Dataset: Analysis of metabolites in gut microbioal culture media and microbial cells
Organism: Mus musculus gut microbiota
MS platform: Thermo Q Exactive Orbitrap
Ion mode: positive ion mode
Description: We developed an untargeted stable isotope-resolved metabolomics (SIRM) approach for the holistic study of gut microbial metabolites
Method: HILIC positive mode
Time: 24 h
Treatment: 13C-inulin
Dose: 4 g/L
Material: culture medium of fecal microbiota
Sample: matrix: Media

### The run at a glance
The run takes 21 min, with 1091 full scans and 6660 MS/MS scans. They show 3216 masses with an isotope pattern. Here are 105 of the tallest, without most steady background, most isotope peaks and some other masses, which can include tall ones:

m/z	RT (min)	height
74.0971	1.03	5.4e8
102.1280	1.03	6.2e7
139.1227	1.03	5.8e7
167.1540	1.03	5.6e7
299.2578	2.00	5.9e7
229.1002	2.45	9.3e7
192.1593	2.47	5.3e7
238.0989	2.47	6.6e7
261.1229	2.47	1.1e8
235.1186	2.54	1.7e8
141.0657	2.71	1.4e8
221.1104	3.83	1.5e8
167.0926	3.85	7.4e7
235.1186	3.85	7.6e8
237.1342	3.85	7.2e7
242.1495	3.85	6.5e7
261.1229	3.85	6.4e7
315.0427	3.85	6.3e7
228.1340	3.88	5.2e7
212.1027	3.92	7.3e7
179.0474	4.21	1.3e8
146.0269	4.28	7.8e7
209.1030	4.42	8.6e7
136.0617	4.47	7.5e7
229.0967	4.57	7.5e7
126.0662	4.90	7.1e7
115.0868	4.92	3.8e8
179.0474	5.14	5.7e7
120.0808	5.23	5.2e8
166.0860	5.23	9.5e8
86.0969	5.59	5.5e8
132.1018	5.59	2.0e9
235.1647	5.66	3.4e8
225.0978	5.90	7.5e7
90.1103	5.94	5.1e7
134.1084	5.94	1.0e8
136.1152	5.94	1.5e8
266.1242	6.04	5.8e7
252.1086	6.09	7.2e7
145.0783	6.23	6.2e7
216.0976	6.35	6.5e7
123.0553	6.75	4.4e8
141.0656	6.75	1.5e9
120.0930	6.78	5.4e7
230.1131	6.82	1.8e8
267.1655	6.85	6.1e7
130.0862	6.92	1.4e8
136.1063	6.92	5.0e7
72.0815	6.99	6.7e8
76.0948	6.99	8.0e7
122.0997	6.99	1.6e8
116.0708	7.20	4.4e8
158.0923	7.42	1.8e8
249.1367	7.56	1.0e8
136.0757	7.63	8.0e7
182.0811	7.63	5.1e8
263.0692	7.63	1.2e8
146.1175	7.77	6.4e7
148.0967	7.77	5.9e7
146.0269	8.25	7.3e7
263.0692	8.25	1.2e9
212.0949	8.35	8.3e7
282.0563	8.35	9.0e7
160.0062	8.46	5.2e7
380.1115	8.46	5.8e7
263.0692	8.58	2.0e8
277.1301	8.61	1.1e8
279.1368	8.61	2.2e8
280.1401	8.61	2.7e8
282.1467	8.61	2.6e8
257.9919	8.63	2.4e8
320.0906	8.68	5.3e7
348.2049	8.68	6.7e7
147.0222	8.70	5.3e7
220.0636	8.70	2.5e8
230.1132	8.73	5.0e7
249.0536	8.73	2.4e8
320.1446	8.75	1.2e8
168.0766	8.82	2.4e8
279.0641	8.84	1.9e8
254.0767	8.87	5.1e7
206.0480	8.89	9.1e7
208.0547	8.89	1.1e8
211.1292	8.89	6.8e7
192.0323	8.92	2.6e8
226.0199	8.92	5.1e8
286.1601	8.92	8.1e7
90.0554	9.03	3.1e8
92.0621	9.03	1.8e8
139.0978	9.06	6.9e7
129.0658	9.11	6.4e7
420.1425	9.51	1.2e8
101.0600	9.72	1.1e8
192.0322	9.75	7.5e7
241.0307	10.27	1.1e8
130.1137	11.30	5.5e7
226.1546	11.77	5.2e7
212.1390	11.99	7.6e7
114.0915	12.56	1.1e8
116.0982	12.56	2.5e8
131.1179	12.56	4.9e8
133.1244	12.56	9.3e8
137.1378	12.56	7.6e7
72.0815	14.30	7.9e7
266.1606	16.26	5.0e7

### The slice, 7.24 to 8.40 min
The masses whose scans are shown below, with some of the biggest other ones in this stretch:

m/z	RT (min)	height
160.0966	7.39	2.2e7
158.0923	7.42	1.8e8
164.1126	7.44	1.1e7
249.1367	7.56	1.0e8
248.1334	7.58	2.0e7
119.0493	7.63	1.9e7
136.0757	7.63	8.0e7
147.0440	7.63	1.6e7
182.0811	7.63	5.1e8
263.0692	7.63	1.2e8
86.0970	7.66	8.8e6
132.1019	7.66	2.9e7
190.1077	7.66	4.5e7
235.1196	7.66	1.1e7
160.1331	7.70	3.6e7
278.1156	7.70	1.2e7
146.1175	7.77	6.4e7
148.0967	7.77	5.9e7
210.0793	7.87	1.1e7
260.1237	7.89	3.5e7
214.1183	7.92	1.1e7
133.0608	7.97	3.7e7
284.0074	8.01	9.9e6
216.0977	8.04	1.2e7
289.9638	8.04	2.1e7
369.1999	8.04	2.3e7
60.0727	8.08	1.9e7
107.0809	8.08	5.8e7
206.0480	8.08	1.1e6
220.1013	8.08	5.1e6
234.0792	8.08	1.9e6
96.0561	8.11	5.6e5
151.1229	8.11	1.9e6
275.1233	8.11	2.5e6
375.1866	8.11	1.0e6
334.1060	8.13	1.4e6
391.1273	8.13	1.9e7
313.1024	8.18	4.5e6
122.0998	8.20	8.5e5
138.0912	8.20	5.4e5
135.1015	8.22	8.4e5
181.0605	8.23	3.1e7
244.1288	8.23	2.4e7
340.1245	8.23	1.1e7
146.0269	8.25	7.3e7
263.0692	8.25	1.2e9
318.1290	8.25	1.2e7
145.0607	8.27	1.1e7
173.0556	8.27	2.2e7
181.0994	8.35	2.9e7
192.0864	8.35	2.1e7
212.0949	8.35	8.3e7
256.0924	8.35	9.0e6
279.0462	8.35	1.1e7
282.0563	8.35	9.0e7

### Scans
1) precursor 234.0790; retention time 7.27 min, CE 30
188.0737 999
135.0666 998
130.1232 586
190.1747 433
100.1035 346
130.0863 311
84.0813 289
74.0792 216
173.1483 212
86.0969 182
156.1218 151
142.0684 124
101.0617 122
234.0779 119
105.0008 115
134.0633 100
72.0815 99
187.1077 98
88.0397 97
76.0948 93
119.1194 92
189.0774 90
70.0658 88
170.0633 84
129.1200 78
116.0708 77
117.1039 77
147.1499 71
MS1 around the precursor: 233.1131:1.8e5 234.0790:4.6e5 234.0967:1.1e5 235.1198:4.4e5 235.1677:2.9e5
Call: C9H16NO4S+; most likely C9H15NO4S as [M+H]+. No structure assigned. Likely class: Carboxylic acids and derivatives. This scan alone may not settle the call.
Peak assignments:
- 234.0779: precursor
- 188.0737: C8H14NO2S+ (CH2O2 lost)
- 170.0633: C8H12NOS+ (CH2O2 + H2O lost)
- 142.0684: C7H12NS+ (C2H4O4 lost)
- 134.0633: C5H12NOS+ (C4H4O3 lost)
- 130.1232: C7H16NO+ (C2O3S lost)
- 130.0863: C6H12NO2+ (C3H4O2S lost)
- 116.0708: C5H10NO2+ (C4H6O2S lost)
- 105.0008: C3H5O2S+ (C6H11NO2 lost)
- 88.0397: C3H6NO2+ (C6H10O2S lost)
- 86.0969: C5H12N+ (C4H4O4S lost)
- 84.0813: C5H10N+ (C4H6O4S lost)
- 72.0815: C4H10N+ (C5H6O4S lost)
- 70.0658: C4H8N+ (C5H8O4S lost)

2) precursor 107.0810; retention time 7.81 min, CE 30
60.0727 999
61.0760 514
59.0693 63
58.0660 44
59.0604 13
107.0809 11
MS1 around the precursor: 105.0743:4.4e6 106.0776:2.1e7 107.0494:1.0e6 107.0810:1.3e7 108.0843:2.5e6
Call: Mass differences fit CH2O2 to 61.0760. By mass alone: 61.0760 C2H9N2+.

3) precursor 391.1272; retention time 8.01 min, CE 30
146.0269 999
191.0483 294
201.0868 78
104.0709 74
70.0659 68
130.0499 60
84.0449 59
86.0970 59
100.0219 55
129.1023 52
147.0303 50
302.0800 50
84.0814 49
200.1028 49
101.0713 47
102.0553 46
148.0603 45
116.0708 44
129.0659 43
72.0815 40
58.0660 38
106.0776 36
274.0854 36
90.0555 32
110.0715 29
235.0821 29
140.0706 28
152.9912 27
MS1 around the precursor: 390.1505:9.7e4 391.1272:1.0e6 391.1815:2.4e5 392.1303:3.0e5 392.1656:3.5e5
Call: Tentative composition C14H23N4O7S+.
Peak assignments:
- 302.0800: C11H16N3O5S+ (C3H7NO2 lost)
- 201.0868: C8H13N2O4+ (C6H10N2O3S lost)
- 200.1028: C8H14N3O3+ (C6H9NO4S lost)
- 191.0483: C6H11N2O3S+
- 148.0603: C5H10NO4+
- 146.0269: C5H8NO2S+
- 130.0499: C5H8NO3+
- 129.1023: C6H13N2O+
- 129.0659: C5H9N2O2+
- 116.0708: C5H10NO2+
- 104.0709: C4H10NO2+
- 102.0553: C4H8NO2+
- 101.0713: C4H9N2O+
- 100.0219: C4H6NS+
- 86.0970: C5H12N+
- 84.0814: C5H10N+
- 84.0449: C4H6NO+
- 72.0815: C4H10N+
- 70.0659: C4H8N+

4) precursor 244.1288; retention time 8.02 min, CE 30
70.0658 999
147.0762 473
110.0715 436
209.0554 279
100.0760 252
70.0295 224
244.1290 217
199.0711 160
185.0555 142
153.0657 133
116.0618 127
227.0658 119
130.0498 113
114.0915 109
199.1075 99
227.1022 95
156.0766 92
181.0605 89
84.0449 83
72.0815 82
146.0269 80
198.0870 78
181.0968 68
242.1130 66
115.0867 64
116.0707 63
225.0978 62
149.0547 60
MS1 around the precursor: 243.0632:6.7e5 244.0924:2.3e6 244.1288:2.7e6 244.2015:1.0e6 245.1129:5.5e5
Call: Tentatively Pro-Gln, NC(=O)CCC(NC(=O)C1CCCN1)C(=O)O or a related isomer (C10H17N3O4, [M+H]+). Likely class: Carboxylic acids and derivatives. The spectrum may be mixed.
Peak assignments:
- 244.1290: precursor
- 227.1022: C10H15N2O4+ (NH3 lost)
- 199.1075: C9H15N2O3+ (CH3NO lost)
- 199.0711: C8H11N2O4+ (C2H7N lost)
- 198.0870: C8H12N3O3+ (C2H6O lost)
- 185.0555: C7H9N2O4+ (C3H9N lost)
- 181.0968: C9H13N2O2+ (CH5NO2 lost)
- 181.0605: C8H9N2O3+
- 156.0766: C6H10N3O2+ (C4H8O2 lost)
- 153.0657: C7H9N2O2+ (C3H9NO2 lost)
- 147.0762: C5H11N2O3+ (C5H7NO lost)
- 130.0498: C5H8NO3+ (C5H10N2O lost)
- 116.0707: C5H10NO2+ (C5H8N2O2 lost)
- 116.0618: C9H8+•
- 115.0867: C5H11N2O+ (C5H7NO3 lost)
- 114.0915: C6H12NO+ (C4H6N2O3 lost)
- 110.0715: C5H8N3+ (C5H10O4 lost)
- 100.0760: C5H10NO+ (C5H8N2O3 lost)
- 84.0449: C4H6NO+ (C6H12N2O3 lost)
- 72.0815: C4H10N+ (C6H8N2O4 lost)
- 70.0658: C4H8N+ (C6H10N2O4 lost)
- 70.0295: C3H4NO+ (C7H14N2O3 lost)

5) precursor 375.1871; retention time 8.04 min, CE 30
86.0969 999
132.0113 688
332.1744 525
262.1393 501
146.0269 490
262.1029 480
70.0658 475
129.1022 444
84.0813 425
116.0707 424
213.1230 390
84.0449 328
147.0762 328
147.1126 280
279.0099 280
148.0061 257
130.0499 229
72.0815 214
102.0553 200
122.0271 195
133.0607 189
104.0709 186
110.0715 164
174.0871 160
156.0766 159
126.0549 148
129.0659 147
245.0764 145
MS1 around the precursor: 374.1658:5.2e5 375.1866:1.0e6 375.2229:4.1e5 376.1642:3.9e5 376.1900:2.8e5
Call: Tentative composition C15H27N4O7+. The call may need more than this one scan.
Peak assignments:
- 262.1393: C10H20N3O5+ (C5H7NO2 lost)
- 262.1029: C9H16N3O6+ (C6H11NO lost)
- 245.0764: C9H13N2O6+ (C6H14N2O lost)
- 213.1230: C10H17N2O3+ (C5H10N2O4 lost)
- 174.0871: C6H12N3O3+
- 156.0766: C6H10N3O2+
- 147.1126: C6H15N2O2+
- 147.0762: C5H11N2O3+
- 133.0607: C4H9N2O3+
- 130.0499: C5H8NO3+
- 129.1022: C6H13N2O+
- 129.0659: C5H9N2O2+
- 126.0549: C6H8NO2+
- 116.0707: C5H10NO2+
- 110.0715: C5H8N3+
- 104.0709: C4H10NO2+
- 102.0553: C4H8NO2+
- 86.0969: C5H12N+
- 84.0813: C5H10N+
- 84.0449: C4H6NO+
- 72.0815: C4H10N+
- 70.0658: C4H8N+

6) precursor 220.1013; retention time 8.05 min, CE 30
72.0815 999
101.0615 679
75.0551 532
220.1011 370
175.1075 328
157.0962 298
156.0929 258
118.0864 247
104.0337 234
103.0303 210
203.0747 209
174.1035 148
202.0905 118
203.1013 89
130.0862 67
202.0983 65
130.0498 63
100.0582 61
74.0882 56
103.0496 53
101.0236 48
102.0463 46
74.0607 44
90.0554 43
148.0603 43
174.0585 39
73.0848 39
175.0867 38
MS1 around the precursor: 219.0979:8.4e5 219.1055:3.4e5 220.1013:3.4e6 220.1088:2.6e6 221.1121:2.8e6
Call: By mass alone: 130.0862 C6H12NO2+, 130.0498 C5H8NO3+, 118.0864 C5H12NO2+, 72.0815 C4H10N+. The spectrum may be mixed.

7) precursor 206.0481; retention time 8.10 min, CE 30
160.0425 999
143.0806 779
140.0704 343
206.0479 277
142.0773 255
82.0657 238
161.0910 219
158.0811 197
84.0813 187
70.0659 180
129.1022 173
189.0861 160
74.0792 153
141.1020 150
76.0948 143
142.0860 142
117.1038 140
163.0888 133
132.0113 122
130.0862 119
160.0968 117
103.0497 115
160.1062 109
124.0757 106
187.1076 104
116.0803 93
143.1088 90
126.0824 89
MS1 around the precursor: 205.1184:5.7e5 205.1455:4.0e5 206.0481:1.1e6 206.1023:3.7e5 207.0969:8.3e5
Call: Tentative composition C7H12NO4S+.

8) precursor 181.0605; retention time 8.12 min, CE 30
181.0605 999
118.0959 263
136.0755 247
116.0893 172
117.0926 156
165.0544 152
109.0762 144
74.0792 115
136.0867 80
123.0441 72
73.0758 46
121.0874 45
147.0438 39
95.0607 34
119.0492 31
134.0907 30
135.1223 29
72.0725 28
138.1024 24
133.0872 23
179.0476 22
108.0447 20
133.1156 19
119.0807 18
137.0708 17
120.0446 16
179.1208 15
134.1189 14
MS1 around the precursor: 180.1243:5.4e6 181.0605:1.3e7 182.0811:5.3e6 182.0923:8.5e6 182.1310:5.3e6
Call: The ion is C8H9N2O3+. Another ion of the same compound would help confirm this.

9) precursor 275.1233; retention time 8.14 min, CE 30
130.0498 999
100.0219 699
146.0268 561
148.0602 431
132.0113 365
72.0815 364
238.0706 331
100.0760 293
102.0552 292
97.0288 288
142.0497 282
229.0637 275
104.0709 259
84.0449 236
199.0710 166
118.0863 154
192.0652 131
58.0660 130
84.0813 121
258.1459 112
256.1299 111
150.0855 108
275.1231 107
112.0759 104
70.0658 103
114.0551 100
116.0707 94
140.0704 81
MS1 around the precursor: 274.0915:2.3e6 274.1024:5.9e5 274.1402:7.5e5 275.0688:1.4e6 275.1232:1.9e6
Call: Tentative composition C11H19N2O6+. The call may need more than this one scan. The spectrum may be mixed.
Structure candidates for C11H18N2O6 [M+H]+, most likely first:
- 10% NCCCCC(NC(=O)CCC(=O)C(=O)O)C(=O)O (in silico)
- 4% NCCCCC(NC(=O)C(=O)CCC(=O)O)C(=O)O (in silico)
- 86% something else
Peak assignments:
- 275.1231: precursor
- 199.0710: C8H11N2O4+ (C3H8O2 lost)
- 192.0652: C10H10NO3+
- 148.0602: C5H10NO4+ (C6H9NO2 lost)
- 142.0497: C6H8NO3+ (C5H11NO3 lost)
- 140.0704: C7H10NO2+ (C4H9NO4 lost)
- 130.0498: C5H8NO3+ (C6H11NO3 lost)
- 118.0863: C5H12NO2+ (C6H7NO4 lost)
- 116.0707: C5H10NO2+ (C6H9NO4 lost)
- 114.0551: C5H8NO2+ (C6H11NO4 lost)
- 112.0759: C6H10NO+ (C5H9NO5 lost)
- 104.0709: C4H10NO2+ (C7H9NO4 lost)
- 102.0552: C4H8NO2+ (C7H11NO4 lost)
- 100.0760: C5H10NO+ (C6H9NO5 lost)
- 97.0288: C5H5O2+ (C6H14N2O4 lost)
- 84.0813: C5H10N+ (C6H9NO6 lost)
- 84.0449: C4H6NO+ (C7H13NO5 lost)
- 72.0815: C4H10N+
- 70.0658: C4H8N+
- 58.0660: C3H8N+

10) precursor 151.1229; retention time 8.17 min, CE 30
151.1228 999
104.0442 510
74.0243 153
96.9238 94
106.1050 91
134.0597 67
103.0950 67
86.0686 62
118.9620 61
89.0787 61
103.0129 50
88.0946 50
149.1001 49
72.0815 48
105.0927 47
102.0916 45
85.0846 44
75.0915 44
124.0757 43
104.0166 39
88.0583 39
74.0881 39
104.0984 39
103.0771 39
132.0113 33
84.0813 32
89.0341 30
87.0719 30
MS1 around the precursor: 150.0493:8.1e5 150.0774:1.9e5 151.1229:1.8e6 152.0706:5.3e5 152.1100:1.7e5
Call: Tentative composition C9H15N2+. The call may need more than this one scan.

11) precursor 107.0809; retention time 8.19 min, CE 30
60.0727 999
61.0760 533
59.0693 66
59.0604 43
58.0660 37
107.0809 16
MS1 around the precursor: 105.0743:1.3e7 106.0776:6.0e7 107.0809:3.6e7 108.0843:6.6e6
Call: Mass differences fit CH2O2 to 61.0760. By mass alone: 61.0760 C2H9N2+.

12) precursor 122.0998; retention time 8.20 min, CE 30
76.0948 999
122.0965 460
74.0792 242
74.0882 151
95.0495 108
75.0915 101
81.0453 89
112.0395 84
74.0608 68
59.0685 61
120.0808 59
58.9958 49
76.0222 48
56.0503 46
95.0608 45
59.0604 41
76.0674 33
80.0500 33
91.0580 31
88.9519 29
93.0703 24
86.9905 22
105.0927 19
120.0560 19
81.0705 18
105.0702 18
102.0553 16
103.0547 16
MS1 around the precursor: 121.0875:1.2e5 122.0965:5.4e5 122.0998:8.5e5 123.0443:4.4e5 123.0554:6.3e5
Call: Mass differences fit CH2O2 to 76.0948.

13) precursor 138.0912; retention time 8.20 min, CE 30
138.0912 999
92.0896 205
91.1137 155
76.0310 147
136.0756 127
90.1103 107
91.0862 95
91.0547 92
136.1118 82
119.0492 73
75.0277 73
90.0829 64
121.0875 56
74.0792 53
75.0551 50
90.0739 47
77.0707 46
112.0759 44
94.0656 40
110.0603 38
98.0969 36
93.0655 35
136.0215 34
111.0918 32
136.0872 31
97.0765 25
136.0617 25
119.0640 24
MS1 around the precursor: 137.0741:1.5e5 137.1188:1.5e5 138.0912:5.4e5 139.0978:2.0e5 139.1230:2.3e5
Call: C8H12NO+; most likely C8H11NO as [M+H]+. No structure assigned.

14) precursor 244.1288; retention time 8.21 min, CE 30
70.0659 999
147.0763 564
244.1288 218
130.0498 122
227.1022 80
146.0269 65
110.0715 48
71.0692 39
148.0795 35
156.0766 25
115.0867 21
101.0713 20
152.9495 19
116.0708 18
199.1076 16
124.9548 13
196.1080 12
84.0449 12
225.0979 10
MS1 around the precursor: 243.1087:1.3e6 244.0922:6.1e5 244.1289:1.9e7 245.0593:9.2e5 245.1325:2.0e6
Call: Tentatively Pro-Gln, NC(=O)CCC(NC(=O)C1CCCN1)C(=O)O or a related isomer (C10H17N3O4, [M+H]+). Likely class: Carboxylic acids and derivatives.
Peak assignments:
- 244.1288: precursor
- 227.1022: C10H15N2O4+ (NH3 lost)
- 147.0763: C5H11N2O3+ (C5H7NO lost)
- 130.0498: C5H8NO3+ (C5H10N2O lost)
- 110.0715: C5H8N3+ (C5H10O4 lost)
- 70.0659: C4H8N+ (C6H10N2O4 lost)

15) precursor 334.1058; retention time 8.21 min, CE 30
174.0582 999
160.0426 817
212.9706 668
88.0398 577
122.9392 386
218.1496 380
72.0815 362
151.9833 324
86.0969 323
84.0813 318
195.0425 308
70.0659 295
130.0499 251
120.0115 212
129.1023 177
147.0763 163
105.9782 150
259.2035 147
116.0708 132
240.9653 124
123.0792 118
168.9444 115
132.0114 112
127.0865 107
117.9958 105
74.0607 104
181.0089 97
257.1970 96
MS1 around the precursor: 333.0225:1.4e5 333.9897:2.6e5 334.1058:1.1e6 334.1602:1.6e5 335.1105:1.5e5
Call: By mass alone: 147.0763 C5H11N2O3+, 130.0499 C5H8NO3+, 129.1023 C6H13N2O+, 127.0865 C6H11N2O+, 116.0708 C5H10NO2+, 88.0398 C3H6NO2+, 86.0969 C5H12N+, 84.0813 C5H10N+, 74.0607 C3H8NO+, 72.0815 C4H10N+, 70.0659 C4H8N+. Commonly read as 86.0969 (leucine or isoleucine immonium), 84.0813 (lysine or pipecolate immonium), 70.0659 (proline immonium), though other structures fit.

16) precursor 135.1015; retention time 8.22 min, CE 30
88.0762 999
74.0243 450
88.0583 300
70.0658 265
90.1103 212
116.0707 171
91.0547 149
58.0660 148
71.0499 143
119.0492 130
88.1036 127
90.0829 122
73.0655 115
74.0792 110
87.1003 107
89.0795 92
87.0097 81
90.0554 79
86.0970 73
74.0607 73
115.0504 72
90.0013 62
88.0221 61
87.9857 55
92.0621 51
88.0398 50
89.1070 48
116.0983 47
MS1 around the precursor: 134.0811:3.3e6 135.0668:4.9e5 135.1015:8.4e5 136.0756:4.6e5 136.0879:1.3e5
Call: By mass alone: 90.0554 C3H8NO2+, 88.0762 C4H10NO+, 86.0970 C5H12N+, 74.0607 C3H8NO+, 73.0655 C4H9O+, 70.0658 C4H8N+. Commonly read as 70.0658 (proline immonium), though other structures fit.

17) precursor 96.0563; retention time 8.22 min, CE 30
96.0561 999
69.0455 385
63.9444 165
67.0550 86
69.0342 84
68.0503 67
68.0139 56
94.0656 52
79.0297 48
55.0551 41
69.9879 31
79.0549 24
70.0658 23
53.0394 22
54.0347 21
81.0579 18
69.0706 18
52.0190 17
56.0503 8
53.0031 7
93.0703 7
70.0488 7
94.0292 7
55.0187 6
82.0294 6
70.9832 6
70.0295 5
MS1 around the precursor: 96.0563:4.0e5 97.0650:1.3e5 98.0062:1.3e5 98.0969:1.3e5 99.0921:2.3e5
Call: Mass differences fit NH3 to 79.0297, HCN to 69.0455. By mass alone: 79.0549 C6H7+, 79.0297 C4H3N2+, 69.0342 C4H5O+.

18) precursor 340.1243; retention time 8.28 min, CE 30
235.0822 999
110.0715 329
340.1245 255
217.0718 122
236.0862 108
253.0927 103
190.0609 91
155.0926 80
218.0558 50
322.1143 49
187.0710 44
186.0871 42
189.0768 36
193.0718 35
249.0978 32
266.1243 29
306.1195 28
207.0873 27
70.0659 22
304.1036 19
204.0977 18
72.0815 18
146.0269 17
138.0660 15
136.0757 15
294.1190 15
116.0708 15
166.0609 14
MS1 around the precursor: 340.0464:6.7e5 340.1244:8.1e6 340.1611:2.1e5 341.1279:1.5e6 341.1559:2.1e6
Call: Ranked ion formulas (unconfirmed): C13H18N5O6+ 0.86. The first would be C13H17N5O6 as [M+H]+. Under C13H18N5O6+: peaks explained: 322.1143 C13H16N5O5+, 253.0927 C10H13N4O4+, 235.0822 C10H11N4O3+, 218.0558 C10H8N3O3+, 190.0609 C9H8N3O2+, 187.0710 C7H11N2O4+, 186.0871 C7H12N3O3+, 155.0926 C6H11N4O+, 110.0715 C5H8N3+.

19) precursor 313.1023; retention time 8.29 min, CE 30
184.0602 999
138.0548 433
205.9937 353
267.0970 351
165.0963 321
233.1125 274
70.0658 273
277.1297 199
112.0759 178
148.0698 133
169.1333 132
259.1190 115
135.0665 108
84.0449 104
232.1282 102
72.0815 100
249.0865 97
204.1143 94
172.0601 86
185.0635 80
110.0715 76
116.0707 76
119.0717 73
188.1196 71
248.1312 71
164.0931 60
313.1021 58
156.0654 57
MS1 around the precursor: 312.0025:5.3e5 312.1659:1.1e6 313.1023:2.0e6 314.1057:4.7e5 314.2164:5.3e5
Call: C13H17N2O7+; most likely C13H16N2O7 as [M+H]+. No structure assigned. Likely class: Carboxylic acids and derivatives.
Peak assignments:
- 313.1021: precursor
- 267.0970: C12H15N2O5+ (CH2O2 lost)
- 249.0865: C12H13N2O4+ (CH2O2 + H2O lost)
- 184.0602: C8H10NO4+ (C5H7NO3 lost)
- 172.0601: C7H10NO4+ (C6H7NO3 lost)
- 156.0654: C7H10NO3+ (C6H7NO4 lost)
- 138.0548: C7H8NO2+ (C6H9NO5 lost)
- 116.0707: C5H10NO2+ (C8H7NO5 lost)
- 112.0759: C6H10NO+
- 84.0449: C4H6NO+
- 72.0815: C4H10N+
- 70.0658: C4H8N+

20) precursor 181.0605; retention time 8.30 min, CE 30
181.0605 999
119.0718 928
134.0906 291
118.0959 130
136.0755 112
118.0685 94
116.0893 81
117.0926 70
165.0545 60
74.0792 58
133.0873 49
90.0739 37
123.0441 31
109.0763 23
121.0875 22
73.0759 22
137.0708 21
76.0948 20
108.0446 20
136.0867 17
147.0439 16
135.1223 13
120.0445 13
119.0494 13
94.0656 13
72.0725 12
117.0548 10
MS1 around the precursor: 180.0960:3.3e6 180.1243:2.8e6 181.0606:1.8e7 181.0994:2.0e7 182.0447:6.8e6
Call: The ion is C8H9N2O3+. Another ion of the same compound would help confirm this. The spectrum may be mixed.

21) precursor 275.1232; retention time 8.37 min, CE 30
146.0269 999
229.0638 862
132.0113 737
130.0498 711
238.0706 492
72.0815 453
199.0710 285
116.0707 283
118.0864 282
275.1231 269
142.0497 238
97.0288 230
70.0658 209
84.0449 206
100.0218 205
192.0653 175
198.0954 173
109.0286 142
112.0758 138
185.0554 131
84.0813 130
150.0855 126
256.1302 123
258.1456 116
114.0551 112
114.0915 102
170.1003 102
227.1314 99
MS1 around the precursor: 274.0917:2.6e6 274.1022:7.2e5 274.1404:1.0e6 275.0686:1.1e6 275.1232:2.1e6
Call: Tentative composition C11H19N2O6+. The call may need more than this one scan.

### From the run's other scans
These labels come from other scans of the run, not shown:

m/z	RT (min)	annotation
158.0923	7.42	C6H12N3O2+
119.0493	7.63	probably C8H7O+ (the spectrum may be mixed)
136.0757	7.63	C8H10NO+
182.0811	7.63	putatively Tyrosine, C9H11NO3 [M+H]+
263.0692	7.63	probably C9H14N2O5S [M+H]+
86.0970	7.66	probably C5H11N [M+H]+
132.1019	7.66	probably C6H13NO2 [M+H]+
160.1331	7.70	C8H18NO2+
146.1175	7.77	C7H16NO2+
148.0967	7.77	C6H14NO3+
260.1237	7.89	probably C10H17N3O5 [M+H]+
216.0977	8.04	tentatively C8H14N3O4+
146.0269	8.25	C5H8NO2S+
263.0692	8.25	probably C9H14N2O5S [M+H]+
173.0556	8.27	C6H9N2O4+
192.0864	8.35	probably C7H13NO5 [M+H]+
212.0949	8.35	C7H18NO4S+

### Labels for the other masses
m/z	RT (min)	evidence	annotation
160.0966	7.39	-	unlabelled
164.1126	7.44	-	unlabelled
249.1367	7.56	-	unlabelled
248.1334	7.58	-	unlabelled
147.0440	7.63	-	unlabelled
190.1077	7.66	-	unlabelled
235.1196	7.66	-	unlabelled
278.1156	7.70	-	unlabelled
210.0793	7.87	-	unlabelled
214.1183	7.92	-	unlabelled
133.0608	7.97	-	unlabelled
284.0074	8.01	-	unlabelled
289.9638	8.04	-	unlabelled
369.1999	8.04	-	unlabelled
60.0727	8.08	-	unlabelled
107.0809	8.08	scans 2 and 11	unlabelled
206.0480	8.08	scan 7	tentatively C7H12NO4S+
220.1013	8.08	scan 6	unlabelled
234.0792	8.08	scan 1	probably C9H15NO4S [M+H]+
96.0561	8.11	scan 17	unlabelled
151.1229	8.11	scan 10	tentatively C9H15N2+
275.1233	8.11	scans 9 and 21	tentatively C11H19N2O6+ (the spectrum may be mixed)
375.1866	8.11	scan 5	tentatively C15H27N4O7+
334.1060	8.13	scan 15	unlabelled
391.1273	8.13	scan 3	tentatively C14H23N4O7S+
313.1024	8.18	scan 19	probably C13H16N2O7 [M+H]+
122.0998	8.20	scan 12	unlabelled
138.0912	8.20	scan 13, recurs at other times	probably C8H11NO [M+H]+ (perhaps background, or a peak's tail)
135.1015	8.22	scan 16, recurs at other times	unlabelled (perhaps background, or a peak's tail)
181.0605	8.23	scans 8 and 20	probably C8H9N2O3+
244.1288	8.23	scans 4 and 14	tentatively Pro-Gln or an isomer, C10H17N3O4 [M+H]+ (the spectrum may be mixed)
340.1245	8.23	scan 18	unlabelled
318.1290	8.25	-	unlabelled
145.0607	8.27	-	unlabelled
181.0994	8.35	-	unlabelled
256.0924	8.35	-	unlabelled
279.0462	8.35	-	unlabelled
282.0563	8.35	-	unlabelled